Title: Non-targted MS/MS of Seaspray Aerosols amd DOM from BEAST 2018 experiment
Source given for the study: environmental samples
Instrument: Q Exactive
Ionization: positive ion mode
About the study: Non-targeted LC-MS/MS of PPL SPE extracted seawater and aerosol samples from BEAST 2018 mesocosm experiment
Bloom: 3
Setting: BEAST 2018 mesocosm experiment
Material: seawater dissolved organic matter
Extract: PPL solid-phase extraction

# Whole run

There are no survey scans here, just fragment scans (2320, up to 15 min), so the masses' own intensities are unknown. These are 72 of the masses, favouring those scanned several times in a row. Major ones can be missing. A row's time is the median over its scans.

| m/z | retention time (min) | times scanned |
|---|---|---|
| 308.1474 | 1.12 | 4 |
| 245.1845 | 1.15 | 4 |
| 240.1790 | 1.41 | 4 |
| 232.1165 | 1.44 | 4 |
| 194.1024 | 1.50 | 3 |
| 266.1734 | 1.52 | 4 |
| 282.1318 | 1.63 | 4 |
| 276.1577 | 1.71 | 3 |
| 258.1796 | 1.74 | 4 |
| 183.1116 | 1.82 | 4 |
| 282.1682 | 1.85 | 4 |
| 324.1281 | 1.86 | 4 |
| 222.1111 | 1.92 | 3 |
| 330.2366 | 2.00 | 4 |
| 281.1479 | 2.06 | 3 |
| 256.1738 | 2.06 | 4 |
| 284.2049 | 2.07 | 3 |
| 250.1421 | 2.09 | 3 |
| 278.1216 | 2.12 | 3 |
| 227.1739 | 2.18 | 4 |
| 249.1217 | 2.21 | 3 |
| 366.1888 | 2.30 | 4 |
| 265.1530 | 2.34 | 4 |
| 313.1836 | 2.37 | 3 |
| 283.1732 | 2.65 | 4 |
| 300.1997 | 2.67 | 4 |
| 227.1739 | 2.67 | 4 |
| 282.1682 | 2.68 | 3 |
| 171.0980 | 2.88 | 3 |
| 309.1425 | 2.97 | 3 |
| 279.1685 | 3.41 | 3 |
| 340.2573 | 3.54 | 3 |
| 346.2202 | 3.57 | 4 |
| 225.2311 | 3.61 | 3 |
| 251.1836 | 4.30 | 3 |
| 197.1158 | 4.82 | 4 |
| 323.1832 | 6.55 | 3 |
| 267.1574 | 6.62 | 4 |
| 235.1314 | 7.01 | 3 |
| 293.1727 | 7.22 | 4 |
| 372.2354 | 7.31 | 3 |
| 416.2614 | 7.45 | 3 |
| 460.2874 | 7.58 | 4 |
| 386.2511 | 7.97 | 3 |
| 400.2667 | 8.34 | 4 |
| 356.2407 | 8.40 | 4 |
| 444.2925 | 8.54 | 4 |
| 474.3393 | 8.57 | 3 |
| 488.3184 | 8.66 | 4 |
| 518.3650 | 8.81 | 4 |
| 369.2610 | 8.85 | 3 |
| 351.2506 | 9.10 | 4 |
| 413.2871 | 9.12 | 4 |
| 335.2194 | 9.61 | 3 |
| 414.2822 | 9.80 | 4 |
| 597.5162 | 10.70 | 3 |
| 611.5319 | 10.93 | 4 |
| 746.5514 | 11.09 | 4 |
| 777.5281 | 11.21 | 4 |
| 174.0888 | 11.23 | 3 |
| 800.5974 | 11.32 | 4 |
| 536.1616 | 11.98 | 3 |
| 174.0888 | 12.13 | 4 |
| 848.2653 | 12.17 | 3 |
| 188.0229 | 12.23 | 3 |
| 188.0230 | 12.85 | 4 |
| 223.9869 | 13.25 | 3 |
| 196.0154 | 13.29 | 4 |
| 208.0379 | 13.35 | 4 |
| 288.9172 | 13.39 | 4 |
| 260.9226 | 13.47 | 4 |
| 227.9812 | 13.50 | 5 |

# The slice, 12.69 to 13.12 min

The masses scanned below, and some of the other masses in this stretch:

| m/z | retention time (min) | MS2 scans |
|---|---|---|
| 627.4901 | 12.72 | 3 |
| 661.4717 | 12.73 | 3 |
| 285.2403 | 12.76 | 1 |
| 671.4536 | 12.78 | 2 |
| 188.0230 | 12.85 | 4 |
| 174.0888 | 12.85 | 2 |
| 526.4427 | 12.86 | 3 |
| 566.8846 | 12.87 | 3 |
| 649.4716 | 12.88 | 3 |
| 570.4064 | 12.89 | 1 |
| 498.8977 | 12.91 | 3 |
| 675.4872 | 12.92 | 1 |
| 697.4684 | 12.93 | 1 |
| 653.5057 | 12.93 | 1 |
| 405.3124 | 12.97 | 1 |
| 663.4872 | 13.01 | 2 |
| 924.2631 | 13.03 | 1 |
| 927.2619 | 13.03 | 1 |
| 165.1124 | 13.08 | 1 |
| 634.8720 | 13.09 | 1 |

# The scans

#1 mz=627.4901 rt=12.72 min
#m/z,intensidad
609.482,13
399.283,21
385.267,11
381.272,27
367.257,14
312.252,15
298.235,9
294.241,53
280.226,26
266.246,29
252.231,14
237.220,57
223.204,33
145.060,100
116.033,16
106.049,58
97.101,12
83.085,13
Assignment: Likely formula C35H66N2O7 ([M+H]+, ion C35H67N2O7+). Likely class: Carboxylic acids and derivatives.
Chance of each structure for C35H66N2O7 [M+H]+:
- CCCCCCCCCCCCCCC(=O)OC(CCCCCCC)CCCCCCC(=O)NCC(=O)NC(CO)C(=O)O, p=7%
- NAGlySer 14:0/16:0, CCCCCCCCCCCCCC(=O)OC(CCCCCCCC)CCCCCCC(=O)NCC(=O)NC(CO)C(=O)O, p=3%
- CC(C)CCCCCCCCCCC(=O)OC(CCCCCCCCCCC(C)C)CC(=O)NCC(=O)NC(CO)C(=O)O (in silico), p=3%
- not listed, p=87%
Peak assignments:
- m/z 83.085 C6H11+
- m/z 97.101 C7H13+
- m/z 106.049 C3H8NO3+
- m/z 116.033 C4H6NO3+
- m/z 145.060 C5H9N2O3+
- m/z 223.204 C15H27O+
- m/z 237.220 C16H29O+
- m/z 252.231 C16H30NO+
- m/z 266.246 C17H32NO+
- m/z 280.226 C17H30NO2+
- m/z 294.241 C18H32NO2+
- m/z 298.235 C17H32NO3+
- m/z 312.252 C18H34NO3+
- m/z 367.257 C20H35N2O4+
- m/z 381.272 C21H37N2O4+
- m/z 385.267 C20H37N2O5+
- m/z 399.283 C21H39N2O5+

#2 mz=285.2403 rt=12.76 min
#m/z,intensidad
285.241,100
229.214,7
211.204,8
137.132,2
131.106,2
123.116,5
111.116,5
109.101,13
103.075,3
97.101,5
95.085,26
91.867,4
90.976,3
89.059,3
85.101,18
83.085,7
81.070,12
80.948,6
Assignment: Tentatively the lipid MG 14:0 (C17H34O4, [M+H-H2O]+).
Peak assignments:
- m/z 81.070 C6H9+
- m/z 83.085 C6H11+
- m/z 85.101 C6H13+
- m/z 95.085 C7H11+ (loss of C10H22O3)
- m/z 97.101 C7H13+ (loss of C10H20O3)
- m/z 103.075 C5H11O2+ (loss of C12H22O)
- m/z 109.101 C8H13+ (loss of C9H20O3)
- m/z 111.116 C8H15+ (loss of C9H18O3)
- m/z 123.116 C9H15+ (loss of C8H18O3)
- m/z 131.106 C7H15O2+ (loss of C10H18O)
- m/z 137.132 C10H17+ (loss of C7H16O3)
- m/z 211.204 C14H27O+ (loss of C3H6O2)
- m/z 229.214 C14H29O2+ (loss of C3H4O)
- m/z 285.241 precursor

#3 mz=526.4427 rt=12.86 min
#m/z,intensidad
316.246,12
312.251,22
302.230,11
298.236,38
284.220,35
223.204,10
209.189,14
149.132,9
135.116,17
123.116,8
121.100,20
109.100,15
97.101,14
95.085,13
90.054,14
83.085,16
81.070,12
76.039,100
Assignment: Ion formula C31H60NO5+; adduct and structure open. Likely class: Carboxylic acids and derivatives.
Peak assignments:
- m/z 76.039 C2H6NO2+
- m/z 81.070 C6H9+
- m/z 83.085 C6H11+
- m/z 90.054 C3H8NO2+
- m/z 95.085 C7H11+
- m/z 97.101 C7H13+
- m/z 109.100 C8H13+
- m/z 121.100 C9H13+
- m/z 123.116 C9H15+
- m/z 135.116 C10H15+
- m/z 149.132 C11H17+
- m/z 209.189 C14H25O+
- m/z 223.204 C15H27O+
- m/z 284.220 C16H30NO3+
- m/z 298.236 C17H32NO3+
- m/z 302.230 C16H32NO4+
- m/z 312.251 C18H34NO3+
- m/z 316.246 C17H34NO4+

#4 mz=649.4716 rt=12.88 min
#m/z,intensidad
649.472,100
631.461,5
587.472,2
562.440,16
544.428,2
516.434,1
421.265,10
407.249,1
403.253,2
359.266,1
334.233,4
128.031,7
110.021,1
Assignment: Likely formula C35H66N2O7 ([M+Na]+, ion C35H66N2NaO7+). Likely class: Carboxylic acids and derivatives.
Chance of each structure for C35H66N2O7 [M+Na]+:
- CC(C)CCCCCCCCCCC(=O)OC(CCCCCCCCCCC(C)C)CC(=O)NCC(=O)NC(CO)C(=O)O (in silico), p=10%
- NAGlySer 14:0/16:0, CCCCCCCCCCCCCC(=O)OC(CCCCCCCC)CCCCCCC(=O)NCC(=O)NC(CO)C(=O)O, p=7%
- CCCCCCCCCCCCCC(=O)OC(CCCCCCCCCCCCC)CC(=O)NCC(=O)NC(CO)C(=O)O (in silico), p=5%
- not listed, p=78%
Peak assignments:
- m/z 110.021 C3H5NNaO2+
- m/z 128.031 C3H7NNaO3+
- m/z 334.233 C18H33NNaO3+
- m/z 403.253 C21H36N2NaO4+
- m/z 407.249 C20H36N2NaO5+
- m/z 421.265 C21H38N2NaO5+
- m/z 516.434 C31H59NNaO3+ (loss of C4H7NO4)
- m/z 562.440 C32H61NNaO5+ (loss of C3H5NO2)
- m/z 587.472 C34H64N2NaO4+ (loss of CH2O3)
- m/z 631.461 C35H64N2NaO6+ (loss of H2O)
- m/z 649.472 precursor

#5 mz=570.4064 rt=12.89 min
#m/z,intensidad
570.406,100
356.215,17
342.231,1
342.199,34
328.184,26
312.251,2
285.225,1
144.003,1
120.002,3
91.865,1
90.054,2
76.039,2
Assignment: Formula candidates: C32H61NO3PS+, score 0.09. Fragments with one fitting formula: 90.054 C3H8NO2+, 76.039 C2H6NO2+.

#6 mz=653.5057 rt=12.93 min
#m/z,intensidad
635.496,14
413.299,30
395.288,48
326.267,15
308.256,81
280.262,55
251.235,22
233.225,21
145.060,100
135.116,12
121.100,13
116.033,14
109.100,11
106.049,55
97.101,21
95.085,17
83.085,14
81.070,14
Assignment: Tentatively CCCCCC=CCCCCCCCC(=O)OC(CCCCCCCC)CCCCCCCC(=O)NCC(=O)NC(CO)C(=O)O or a related isomer (C37H68N2O7, [M+H]+). Likely class: Carboxylic acids and derivatives.
Peak assignments:
- m/z 81.070 C6H9+
- m/z 83.085 C6H11+
- m/z 95.085 C7H11+
- m/z 97.101 C7H13+
- m/z 106.049 C3H8NO3+
- m/z 109.100 C8H13+
- m/z 116.033 C4H6NO3+
- m/z 121.100 C9H13+
- m/z 135.116 C10H15+
- m/z 145.060 C5H9N2O3+
- m/z 233.225 C17H29+
- m/z 251.235 C17H31O+
- m/z 280.262 C18H34NO+
- m/z 308.256 C19H34NO2+
- m/z 326.267 C19H36NO3+
- m/z 395.288 C22H39N2O4+
- m/z 413.299 C22H41N2O5+
- m/z 635.496 C37H67N2O6+ (loss of H2O)

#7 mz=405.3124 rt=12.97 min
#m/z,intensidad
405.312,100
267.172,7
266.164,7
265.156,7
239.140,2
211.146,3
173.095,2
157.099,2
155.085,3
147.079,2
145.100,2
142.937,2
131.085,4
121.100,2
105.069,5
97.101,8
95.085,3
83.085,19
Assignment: Fragments with one fitting formula: 155.085 C12H11+, 145.100 C11H13+, 131.085 C10H11+, 121.100 C9H13+, 105.069 C8H9+, 97.101 C7H13+, 95.085 C7H11+, 83.085 C6H11+.

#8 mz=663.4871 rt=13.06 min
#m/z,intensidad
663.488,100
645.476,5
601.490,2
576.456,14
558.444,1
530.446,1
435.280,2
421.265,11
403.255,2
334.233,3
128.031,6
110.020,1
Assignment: Tentatively Topostin D (D640), CCCCCCCCCCCCCC(CC(=O)NCC(=O)NC(CO)C(=O)O)OC(=O)CCCCCCCCCCCC(C)C or a related isomer (C36H68N2O7, [M+Na]+). Likely class: Carboxylic acids and derivatives.
Peak assignments:
- m/z 110.020 C3H5NNaO2+
- m/z 128.031 C3H7NNaO3+
- m/z 334.233 C18H33NNaO3+
- m/z 403.255 C21H36N2NaO4+
- m/z 421.265 C21H38N2NaO5+
- m/z 435.280 C22H40N2NaO5+
- m/z 558.444 C33H61NNaO4+ (loss of C3H7NO3)
- m/z 576.456 C33H63NNaO5+ (loss of C3H5NO2)
- m/z 645.476 C36H66N2NaO6+ (loss of H2O)
- m/z 663.488 precursor

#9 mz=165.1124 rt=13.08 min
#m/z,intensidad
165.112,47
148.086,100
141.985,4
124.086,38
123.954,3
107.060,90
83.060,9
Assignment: Ion formula C8H13N4+; adduct and structure open.
Peak assignments:
- m/z 83.060 C4H7N2+ (loss of C4H6N2)
- m/z 107.060 C6H7N2+ (loss of C2H6N2)
- m/z 124.086 C6H10N3+ (loss of C2H3N)
- m/z 148.086 C8H10N3+ (loss of NH3)
- m/z 165.112 precursor

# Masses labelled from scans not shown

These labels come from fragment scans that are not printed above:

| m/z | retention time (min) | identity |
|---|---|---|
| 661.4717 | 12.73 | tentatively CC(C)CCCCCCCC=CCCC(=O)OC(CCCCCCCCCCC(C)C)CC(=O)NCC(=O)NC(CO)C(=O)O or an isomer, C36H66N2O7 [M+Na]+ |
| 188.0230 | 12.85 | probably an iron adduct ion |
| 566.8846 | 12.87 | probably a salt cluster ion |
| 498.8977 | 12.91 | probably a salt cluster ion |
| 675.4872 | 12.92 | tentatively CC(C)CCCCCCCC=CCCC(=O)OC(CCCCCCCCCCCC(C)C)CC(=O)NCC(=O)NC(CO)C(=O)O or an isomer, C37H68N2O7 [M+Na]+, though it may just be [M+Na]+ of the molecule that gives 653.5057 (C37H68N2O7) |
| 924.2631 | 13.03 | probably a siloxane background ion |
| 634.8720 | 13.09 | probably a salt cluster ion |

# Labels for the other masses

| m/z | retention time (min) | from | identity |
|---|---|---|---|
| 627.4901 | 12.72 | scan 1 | probably C35H66N2O7 [M+H]+ |
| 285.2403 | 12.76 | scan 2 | tentatively MG 14:0, C17H34O4 [M+H-H2O]+ |
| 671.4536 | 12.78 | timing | probably [M+2Na-H]+ of the molecule that gives 627.4901 (C35H66N2O7) |
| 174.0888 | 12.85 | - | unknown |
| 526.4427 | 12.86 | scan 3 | C31H60NO5+ |
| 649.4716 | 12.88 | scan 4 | probably C35H66N2O7 [M+Na]+ |
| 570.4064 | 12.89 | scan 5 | unknown |
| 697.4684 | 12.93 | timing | probably [M+2Na-H]+ of the molecule that gives 653.5057 (C37H68N2O7) |
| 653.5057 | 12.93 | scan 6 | tentatively CCCCCC=CCCCCCCCC(=O)OC(CCCCCCCC)CCCCCCCC(=O)NCC(=O)NC(CO)C(=O)O or an isomer, C37H68N2O7 [M+H]+ |
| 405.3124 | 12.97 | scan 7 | unknown |
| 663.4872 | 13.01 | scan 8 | tentatively Topostin D (D640) or an isomer, C36H68N2O7 [M+Na]+ |
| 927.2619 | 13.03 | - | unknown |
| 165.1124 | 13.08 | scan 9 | C8H13N4+ |

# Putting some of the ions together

- At 12.72 min, 2 masses probably come from one molecule, C35H66N2O7: 627.4901 [M+H]+ and 671.4536 [M+2Na-H]+.
- At 12.93 min, 2 masses probably come from one molecule, tentatively CCCCCC=CCCCCCCCC(=O)OC(CCCCCCCC)CCCCCCCC(=O)NCC(=O)NC(CO)C(=O)O or an isomer (C37H68N2O7): 653.5057 [M+H]+ and 697.4684 [M+2Na-H]+.